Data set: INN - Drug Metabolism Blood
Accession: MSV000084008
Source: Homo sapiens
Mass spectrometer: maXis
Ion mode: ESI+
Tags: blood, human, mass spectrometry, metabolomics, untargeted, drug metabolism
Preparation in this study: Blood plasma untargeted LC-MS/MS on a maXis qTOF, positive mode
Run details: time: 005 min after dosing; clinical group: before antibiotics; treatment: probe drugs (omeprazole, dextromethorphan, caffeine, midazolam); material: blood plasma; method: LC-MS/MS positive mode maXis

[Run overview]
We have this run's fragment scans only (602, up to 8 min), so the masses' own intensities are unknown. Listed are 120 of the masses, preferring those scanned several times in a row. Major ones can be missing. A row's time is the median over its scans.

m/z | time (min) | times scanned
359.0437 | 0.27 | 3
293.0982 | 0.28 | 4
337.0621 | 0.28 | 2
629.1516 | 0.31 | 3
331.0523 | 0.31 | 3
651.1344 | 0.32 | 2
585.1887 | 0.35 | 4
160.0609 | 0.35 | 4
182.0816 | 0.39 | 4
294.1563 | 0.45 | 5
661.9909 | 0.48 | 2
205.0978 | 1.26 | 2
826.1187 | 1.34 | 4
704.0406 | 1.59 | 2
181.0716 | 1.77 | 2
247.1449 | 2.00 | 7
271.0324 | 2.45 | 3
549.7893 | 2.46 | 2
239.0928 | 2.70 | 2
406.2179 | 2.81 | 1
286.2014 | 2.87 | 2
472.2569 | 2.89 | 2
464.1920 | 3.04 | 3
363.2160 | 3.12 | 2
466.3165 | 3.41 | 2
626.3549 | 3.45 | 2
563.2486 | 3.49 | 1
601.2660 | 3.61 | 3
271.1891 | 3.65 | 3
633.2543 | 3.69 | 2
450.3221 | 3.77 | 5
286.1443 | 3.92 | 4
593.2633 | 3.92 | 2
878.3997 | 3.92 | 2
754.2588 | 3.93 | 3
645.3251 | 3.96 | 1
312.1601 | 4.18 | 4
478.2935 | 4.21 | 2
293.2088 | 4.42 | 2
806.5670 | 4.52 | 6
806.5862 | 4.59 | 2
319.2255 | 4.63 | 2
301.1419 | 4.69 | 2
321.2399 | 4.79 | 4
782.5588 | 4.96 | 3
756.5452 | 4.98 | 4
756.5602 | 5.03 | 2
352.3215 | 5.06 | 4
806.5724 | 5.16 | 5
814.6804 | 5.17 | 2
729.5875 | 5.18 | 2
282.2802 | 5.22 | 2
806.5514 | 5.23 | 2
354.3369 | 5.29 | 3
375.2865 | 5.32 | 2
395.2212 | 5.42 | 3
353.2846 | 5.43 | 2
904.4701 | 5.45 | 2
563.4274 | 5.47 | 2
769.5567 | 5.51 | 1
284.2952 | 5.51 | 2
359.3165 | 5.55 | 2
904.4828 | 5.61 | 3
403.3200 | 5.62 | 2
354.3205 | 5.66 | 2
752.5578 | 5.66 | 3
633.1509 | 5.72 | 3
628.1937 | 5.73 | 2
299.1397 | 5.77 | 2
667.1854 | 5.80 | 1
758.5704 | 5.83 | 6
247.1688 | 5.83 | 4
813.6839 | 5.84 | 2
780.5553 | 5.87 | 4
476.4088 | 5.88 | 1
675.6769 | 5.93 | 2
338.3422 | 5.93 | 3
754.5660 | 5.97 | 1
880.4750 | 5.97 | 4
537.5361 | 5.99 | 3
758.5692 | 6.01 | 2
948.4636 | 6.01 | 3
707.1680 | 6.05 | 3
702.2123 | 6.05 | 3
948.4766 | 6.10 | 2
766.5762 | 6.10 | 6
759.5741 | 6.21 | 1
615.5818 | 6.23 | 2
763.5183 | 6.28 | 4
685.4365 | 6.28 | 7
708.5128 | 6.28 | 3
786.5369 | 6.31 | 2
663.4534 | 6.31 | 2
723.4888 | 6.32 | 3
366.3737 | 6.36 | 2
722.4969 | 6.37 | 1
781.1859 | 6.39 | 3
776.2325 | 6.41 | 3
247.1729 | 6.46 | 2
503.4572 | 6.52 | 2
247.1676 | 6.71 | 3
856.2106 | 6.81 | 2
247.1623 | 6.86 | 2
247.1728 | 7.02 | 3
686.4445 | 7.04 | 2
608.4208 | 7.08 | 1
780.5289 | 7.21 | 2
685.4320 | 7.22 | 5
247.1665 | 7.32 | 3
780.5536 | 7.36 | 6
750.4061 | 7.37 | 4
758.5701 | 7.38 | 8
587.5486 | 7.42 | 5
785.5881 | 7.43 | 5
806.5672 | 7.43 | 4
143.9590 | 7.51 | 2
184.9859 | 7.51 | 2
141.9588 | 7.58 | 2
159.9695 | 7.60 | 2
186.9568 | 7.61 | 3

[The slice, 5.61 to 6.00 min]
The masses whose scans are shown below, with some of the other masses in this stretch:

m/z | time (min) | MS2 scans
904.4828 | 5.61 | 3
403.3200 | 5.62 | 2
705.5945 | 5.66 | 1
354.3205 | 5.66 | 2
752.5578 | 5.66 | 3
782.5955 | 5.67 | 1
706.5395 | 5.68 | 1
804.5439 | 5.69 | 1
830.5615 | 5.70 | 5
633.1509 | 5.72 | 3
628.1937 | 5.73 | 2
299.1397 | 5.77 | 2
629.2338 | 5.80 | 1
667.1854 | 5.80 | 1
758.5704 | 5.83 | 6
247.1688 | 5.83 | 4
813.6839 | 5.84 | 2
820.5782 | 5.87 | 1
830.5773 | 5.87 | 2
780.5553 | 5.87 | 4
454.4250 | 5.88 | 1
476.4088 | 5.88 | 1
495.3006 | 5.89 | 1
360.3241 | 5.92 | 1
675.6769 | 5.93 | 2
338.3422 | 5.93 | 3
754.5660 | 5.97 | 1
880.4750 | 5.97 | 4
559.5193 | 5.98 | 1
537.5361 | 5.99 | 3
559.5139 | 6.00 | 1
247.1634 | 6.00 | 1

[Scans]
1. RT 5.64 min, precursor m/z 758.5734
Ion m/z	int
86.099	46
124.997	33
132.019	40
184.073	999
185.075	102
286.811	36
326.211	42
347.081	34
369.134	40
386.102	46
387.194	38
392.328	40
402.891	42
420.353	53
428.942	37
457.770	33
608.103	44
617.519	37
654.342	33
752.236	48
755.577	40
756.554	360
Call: phosphatidylcholine; PC 34:2; C42H80NO8P; [M+H]+.
Assigned peaks:
  m/z 184.073 C5H15NO4P+

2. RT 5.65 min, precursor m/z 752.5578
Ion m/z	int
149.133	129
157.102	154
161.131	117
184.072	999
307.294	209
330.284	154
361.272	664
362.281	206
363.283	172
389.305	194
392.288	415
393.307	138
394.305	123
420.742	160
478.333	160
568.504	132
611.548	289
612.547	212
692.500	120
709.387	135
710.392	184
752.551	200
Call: Best ion formula, uncertain: C43H79NO7P+. Class: Glycerophospholipids.
Assigned peaks:
  m/z 149.133 C11H17+
  m/z 157.102 C12H13+
  m/z 161.131 C12H17+
  m/z 184.072 C5H15NO4P+
  m/z 361.272 C23H37O3+
  m/z 389.305 C25H41O3+
  m/z 392.288 C20H43NO4P+
  m/z 394.305 C20H45NO4P+
  m/z 478.333 C24H49NO6P+
  m/z 612.547 C37H75NO3P+ (C6H4O4 lost)
  m/z 692.500 C40H71NO6P+ (C3H8O lost)
  m/z 752.551 C43H79NO7P+ precursor

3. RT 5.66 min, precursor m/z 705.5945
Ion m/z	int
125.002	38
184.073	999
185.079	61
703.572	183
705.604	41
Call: sphingomyelin; SM 34:0;O2; C39H81N2O6P; [M+H]+.
Assigned peaks:
  m/z 184.073 C5H15NO4P+

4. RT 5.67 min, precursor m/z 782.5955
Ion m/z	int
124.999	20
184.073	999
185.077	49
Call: Best ion formula, uncertain: C45H85NO7P+.
Assigned peaks:
  m/z 184.073 C5H15NO4P+

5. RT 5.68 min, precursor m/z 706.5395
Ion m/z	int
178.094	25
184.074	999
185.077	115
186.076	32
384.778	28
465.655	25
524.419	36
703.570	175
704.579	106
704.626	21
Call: PC 30:0, C38H76NO8P, [M+H]+; phosphatidylcholine by its class-specific fragments.

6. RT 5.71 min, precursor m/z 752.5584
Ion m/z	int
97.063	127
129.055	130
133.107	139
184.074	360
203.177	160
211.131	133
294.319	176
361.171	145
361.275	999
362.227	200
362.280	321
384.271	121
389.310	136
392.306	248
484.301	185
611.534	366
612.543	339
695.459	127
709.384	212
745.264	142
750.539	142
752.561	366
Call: Best ion formula, uncertain: C43H79NO7P+. Class: Glycerophospholipids.
Assigned peaks:
  m/z 97.063 C6H9O+
  m/z 129.055 C6H9O3+
  m/z 203.177 C15H23+
  m/z 211.131 C12H19O3+
  m/z 294.319 C20H40N+
  m/z 361.275 C23H37O3+
  m/z 612.543 C37H75NO3P+ (C6H4O4 lost)
  m/z 752.561 C43H79NO7P+ precursor

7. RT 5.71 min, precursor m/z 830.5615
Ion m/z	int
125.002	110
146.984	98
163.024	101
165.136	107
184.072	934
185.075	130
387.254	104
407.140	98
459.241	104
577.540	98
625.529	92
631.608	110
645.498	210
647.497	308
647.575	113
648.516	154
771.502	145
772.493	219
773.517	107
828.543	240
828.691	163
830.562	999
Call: Best ion formula, uncertain: C46H82NNaO8P+. Class: Glycerophospholipids. This scan alone may not settle the call.
Assigned peaks:
  m/z 146.984 C4H4O4P+
  m/z 771.502 C43H73NaO8P+ (C3H9N lost)
  m/z 772.493 C42H72NNaO8P+ (C4H10 lost)
  m/z 773.517 C43H75NaO8P+ (C3H7N lost)
  m/z 830.562 C46H82NNaO8P+ precursor

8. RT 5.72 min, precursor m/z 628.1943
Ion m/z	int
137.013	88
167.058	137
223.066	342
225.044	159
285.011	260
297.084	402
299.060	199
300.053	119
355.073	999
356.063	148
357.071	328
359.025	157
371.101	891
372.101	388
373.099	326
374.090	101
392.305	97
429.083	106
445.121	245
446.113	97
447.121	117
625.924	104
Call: Likely siloxane background ion.

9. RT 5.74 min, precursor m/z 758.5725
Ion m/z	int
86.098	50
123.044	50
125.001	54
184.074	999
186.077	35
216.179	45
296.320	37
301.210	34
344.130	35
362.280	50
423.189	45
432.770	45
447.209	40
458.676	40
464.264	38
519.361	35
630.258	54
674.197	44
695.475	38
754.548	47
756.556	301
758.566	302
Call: [M+H]+ of PC 34:2, C42H80NO8P (rule-based lipid annotation).
Assigned peaks:
  m/z 86.098 C5H12N+
  m/z 123.044 C7H7O2+
  m/z 125.001 C2H6O4P+
  m/z 184.074 C5H15NO4P+
  m/z 758.566 C42H81NO8P+ precursor

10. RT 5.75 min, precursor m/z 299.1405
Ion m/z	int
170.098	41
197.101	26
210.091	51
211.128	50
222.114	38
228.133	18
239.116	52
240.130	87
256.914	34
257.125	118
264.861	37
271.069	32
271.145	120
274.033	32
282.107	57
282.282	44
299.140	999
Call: Best ion formula, uncertain: C17H19N2O3+. This scan alone may not settle the call.
Assigned peaks:
  m/z 170.098 C12H12N+ (C5H7NO3 lost)
  m/z 210.091 C14H12NO+ (C3H7NO2 lost)
  m/z 222.114 C12H16NO3+ (C5H3N lost)
  m/z 239.116 C15H15N2O+ (C2H4O2 lost)
  m/z 257.125 C15H17N2O2+ (C2H2O lost)
  m/z 271.145 C16H19N2O2+ (CO lost)
  m/z 299.140 C17H19N2O3+ precursor

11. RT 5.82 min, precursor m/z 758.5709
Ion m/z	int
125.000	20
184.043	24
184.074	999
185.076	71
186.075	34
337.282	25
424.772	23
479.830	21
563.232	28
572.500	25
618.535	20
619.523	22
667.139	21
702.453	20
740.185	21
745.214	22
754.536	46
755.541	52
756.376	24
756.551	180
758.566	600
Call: Lipid: PC 34:2 (C42H80NO8P, [M+H]+).

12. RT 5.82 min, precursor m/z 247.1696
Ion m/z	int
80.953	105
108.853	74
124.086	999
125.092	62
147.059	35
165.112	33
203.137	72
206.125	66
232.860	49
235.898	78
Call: Composition C12H19N6+; not identified further. This scan alone may not settle the call.
Assigned peaks:
  m/z 124.086 C6H10N3+ (C6H9N3 lost)

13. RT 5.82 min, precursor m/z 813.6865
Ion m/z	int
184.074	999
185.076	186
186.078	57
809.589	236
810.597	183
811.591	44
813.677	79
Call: SM 42:2;O2, C47H93N2O6P, [M+H]+; sphingomyelin by its class-specific fragments.

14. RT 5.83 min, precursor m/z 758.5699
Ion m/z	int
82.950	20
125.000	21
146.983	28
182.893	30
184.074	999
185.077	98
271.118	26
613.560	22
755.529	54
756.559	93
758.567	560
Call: Likely formula C42H80NO8P ([M+H]+, ion C42H81NO8P+). Class: Glycerophospholipids.

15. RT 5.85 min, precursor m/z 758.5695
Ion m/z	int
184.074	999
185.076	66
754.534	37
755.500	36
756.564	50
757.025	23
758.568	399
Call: Lipid: PC 34:2 (C42H80NO8P, [M+H]+).

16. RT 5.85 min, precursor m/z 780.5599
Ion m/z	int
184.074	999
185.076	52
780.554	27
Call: This mass peaks at the same time as that of scan 1, and the two masses fit one molecule, C42H80NO8P, as [M+H]+ there and [M+Na]+ here. That would make the ion C42H80NNaO8P+.

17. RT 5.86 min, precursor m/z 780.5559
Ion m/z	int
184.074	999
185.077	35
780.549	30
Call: This mass peaks at the same time as that of scan 1, and the two masses fit one molecule, C42H80NO8P, as [M+H]+ there and [M+Na]+ here. That would make the ion C42H80NNaO8P+.

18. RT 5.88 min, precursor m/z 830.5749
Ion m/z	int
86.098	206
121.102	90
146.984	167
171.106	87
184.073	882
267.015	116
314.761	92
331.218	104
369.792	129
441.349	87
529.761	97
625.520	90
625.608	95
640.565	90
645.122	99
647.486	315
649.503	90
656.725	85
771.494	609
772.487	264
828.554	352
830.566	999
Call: Best ion formula, uncertain: C46H82NNaO8P+. This scan alone may not settle the call.
Assigned peaks:
  m/z 86.098 C5H12N+
  m/z 121.102 C9H13+
  m/z 146.984 C4H4O4P+
  m/z 771.494 C43H73NaO8P+ (C3H9N lost)
  m/z 772.487 C42H72NNaO8P+ (C4H10 lost)
  m/z 830.566 C46H82NNaO8P+ precursor

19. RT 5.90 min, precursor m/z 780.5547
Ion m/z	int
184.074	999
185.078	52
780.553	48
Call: This mass peaks at the same time as that of scan 1, and the two masses fit one molecule, C42H80NO8P, as [M+H]+ there and [M+Na]+ here. So this ion is probably C42H80NNaO8P+.

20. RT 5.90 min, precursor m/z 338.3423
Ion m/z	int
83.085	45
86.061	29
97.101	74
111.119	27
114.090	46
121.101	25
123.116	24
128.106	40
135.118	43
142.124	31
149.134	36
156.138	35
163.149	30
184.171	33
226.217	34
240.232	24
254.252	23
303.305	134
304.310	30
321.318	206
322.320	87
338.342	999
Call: Composition C22H44NO+; not identified further. Possibly formed in the source.
Assigned peaks:
  m/z 83.085 C6H11+
  m/z 86.061 C4H8NO+
  m/z 97.101 C7H13+
  m/z 111.119 C8H15+
  m/z 114.090 C6H12NO+
  m/z 121.101 C9H13+
  m/z 123.116 C9H15+
  m/z 128.106 C7H14NO+
  m/z 135.118 C10H15+
  m/z 142.124 C8H16NO+ (C14H28 lost)
  m/z 149.134 C11H17+
  m/z 156.138 C9H18NO+ (C13H26 lost)
  m/z 163.149 C12H19+
  m/z 184.171 C11H22NO+ (C11H22 lost)
  m/z 226.217 C14H28NO+ (C8H16 lost)
  m/z 240.232 C15H30NO+ (C7H14 lost)
  m/z 303.305 C22H39+ (H2O + NH3 lost)
  m/z 321.318 C22H41O+ (NH3 lost)
  m/z 338.342 C22H44NO+ precursor

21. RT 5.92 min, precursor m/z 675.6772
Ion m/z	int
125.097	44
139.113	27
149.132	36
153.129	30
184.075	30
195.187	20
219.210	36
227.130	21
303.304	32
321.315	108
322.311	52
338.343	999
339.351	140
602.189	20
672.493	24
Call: Composition C44H87N2O2+; not identified further.
Assigned peaks:
  m/z 125.097 C8H13O+
  m/z 321.315 C22H41O+
  m/z 322.311 C21H40NO+
  m/z 338.343 C22H44NO+

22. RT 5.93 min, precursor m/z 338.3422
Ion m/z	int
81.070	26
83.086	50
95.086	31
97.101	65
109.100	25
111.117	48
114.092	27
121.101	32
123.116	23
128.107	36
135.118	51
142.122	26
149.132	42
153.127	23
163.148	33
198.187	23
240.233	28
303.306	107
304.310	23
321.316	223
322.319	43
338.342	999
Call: Composition C22H44NO+; not identified further. Possibly formed in the source.
Assigned peaks:
  m/z 81.070 C6H9+
  m/z 83.086 C6H11+
  m/z 95.086 C7H11+
  m/z 97.101 C7H13+
  m/z 109.100 C8H13+
  m/z 111.117 C8H15+
  m/z 114.092 C6H12NO+
  m/z 121.101 C9H13+
  m/z 123.116 C9H15+
  m/z 128.107 C7H14NO+
  m/z 135.118 C10H15+
  m/z 142.122 C8H16NO+ (C14H28 lost)
  m/z 149.132 C11H17+
  m/z 153.127 C10H17O+ (C12H27N lost)
  m/z 163.148 C12H19+
  m/z 198.187 C12H24NO+ (C10H20 lost)
  m/z 240.233 C15H30NO+ (C7H14 lost)
  m/z 303.306 C22H39+ (H2O + NH3 lost)
  m/z 321.316 C22H41O+ (NH3 lost)
  m/z 338.342 C22H44NO+ precursor

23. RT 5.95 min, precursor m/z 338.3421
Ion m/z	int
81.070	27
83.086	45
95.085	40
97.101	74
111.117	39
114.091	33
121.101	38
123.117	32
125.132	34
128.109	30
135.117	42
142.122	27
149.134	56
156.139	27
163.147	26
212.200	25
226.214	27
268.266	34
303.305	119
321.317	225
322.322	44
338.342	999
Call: Composition C22H44NO+; not identified further. Class: Fatty Acyls. Possibly formed in the source.
Assigned peaks:
  m/z 81.070 C6H9+
  m/z 83.086 C6H11+
  m/z 95.085 C7H11+
  m/z 97.101 C7H13+
  m/z 111.117 C8H15+
  m/z 114.091 C6H12NO+
  m/z 121.101 C9H13+
  m/z 123.117 C9H15+
  m/z 125.132 C9H17+
  m/z 128.109 C7H14NO+
  m/z 135.117 C10H15+
  m/z 142.122 C8H16NO+ (C14H28 lost)
  m/z 149.134 C11H17+
  m/z 156.139 C9H18NO+ (C13H26 lost)
  m/z 163.147 C12H19+
  m/z 212.200 C13H26NO+ (C9H18 lost)
  m/z 226.214 C14H28NO+ (C8H16 lost)
  m/z 268.266 C17H34NO+ (C5H10 lost)
  m/z 303.305 C22H39+ (H2O + NH3 lost)
  m/z 321.317 C22H41O+ (NH3 lost)
  m/z 338.342 C22H44NO+ precursor

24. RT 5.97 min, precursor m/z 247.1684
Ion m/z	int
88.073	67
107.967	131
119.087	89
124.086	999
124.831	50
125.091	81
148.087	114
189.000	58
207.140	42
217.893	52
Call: Composition C12H19N6+; not identified further.
Assigned peaks:
  m/z 124.086 C6H10N3+ (C6H9N3 lost)
  m/z 148.087 C8H10N3+ (C4H9N3 lost)

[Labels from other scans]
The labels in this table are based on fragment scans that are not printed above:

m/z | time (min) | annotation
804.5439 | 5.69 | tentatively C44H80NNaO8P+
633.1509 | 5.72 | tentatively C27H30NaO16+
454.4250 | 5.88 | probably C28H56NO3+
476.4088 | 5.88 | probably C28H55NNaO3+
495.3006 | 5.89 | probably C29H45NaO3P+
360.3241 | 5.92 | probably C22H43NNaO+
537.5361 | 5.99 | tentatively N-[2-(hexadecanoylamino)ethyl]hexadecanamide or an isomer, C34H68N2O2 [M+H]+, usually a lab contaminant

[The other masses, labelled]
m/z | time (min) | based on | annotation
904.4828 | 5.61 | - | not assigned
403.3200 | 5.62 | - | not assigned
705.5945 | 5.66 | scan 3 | SM 34:0;O2, C39H81N2O6P [M+H]+
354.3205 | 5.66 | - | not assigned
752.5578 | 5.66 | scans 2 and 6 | tentatively C43H79NO7P+
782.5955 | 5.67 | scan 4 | tentatively C45H85NO7P+
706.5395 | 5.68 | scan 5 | PC 30:0, C38H76NO8P [M+H]+
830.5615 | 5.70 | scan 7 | tentatively C46H82NNaO8P+
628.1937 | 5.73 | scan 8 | probably a siloxane background ion
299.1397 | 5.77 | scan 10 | tentatively C17H19N2O3+
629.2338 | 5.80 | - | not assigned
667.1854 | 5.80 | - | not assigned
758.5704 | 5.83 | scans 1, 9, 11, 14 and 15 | PC 34:2, C42H80NO8P [M+H]+
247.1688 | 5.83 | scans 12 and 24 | probably C12H19N6+
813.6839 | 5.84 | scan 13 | SM 42:2;O2, C47H93N2O6P [M+H]+
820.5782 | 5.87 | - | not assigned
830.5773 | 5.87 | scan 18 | tentatively C46H82NNaO8P+
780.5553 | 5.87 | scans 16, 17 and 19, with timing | probably [M+Na]+ of the molecule that gives 758.5704 (PC 34:2)
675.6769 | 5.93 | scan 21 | C44H87N2O2+
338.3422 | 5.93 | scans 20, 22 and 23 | C22H44NO+
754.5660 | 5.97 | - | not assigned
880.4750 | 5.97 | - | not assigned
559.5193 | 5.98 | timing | probably [M+Na]+ of the molecule that gives 537.5361 (tentatively N-[2-(hexadecanoylamino)ethyl]hexadecanamide or an isomer), usually a lab contaminant
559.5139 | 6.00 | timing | probably [M+Na]+ of the molecule that gives 537.5361 (tentatively N-[2-(hexadecanoylamino)ethyl]hexadecanamide or an isomer), usually a lab contaminant
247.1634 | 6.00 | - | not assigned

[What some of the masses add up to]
- At 5.83 min, 2 masses probably come from one molecule, PC 34:2 (C42H80NO8P): 758.5704 [M+H]+ and 780.5553 [M+Na]+.
- At 5.99 min, 3 masses probably come from one molecule, tentatively N-[2-(hexadecanoylamino)ethyl]hexadecanamide or an isomer (C34H68N2O2), usually a lab contaminant: 537.5361 [M+H]+, 559.5139 [M+Na]+ and 559.5193 [M+Na]+.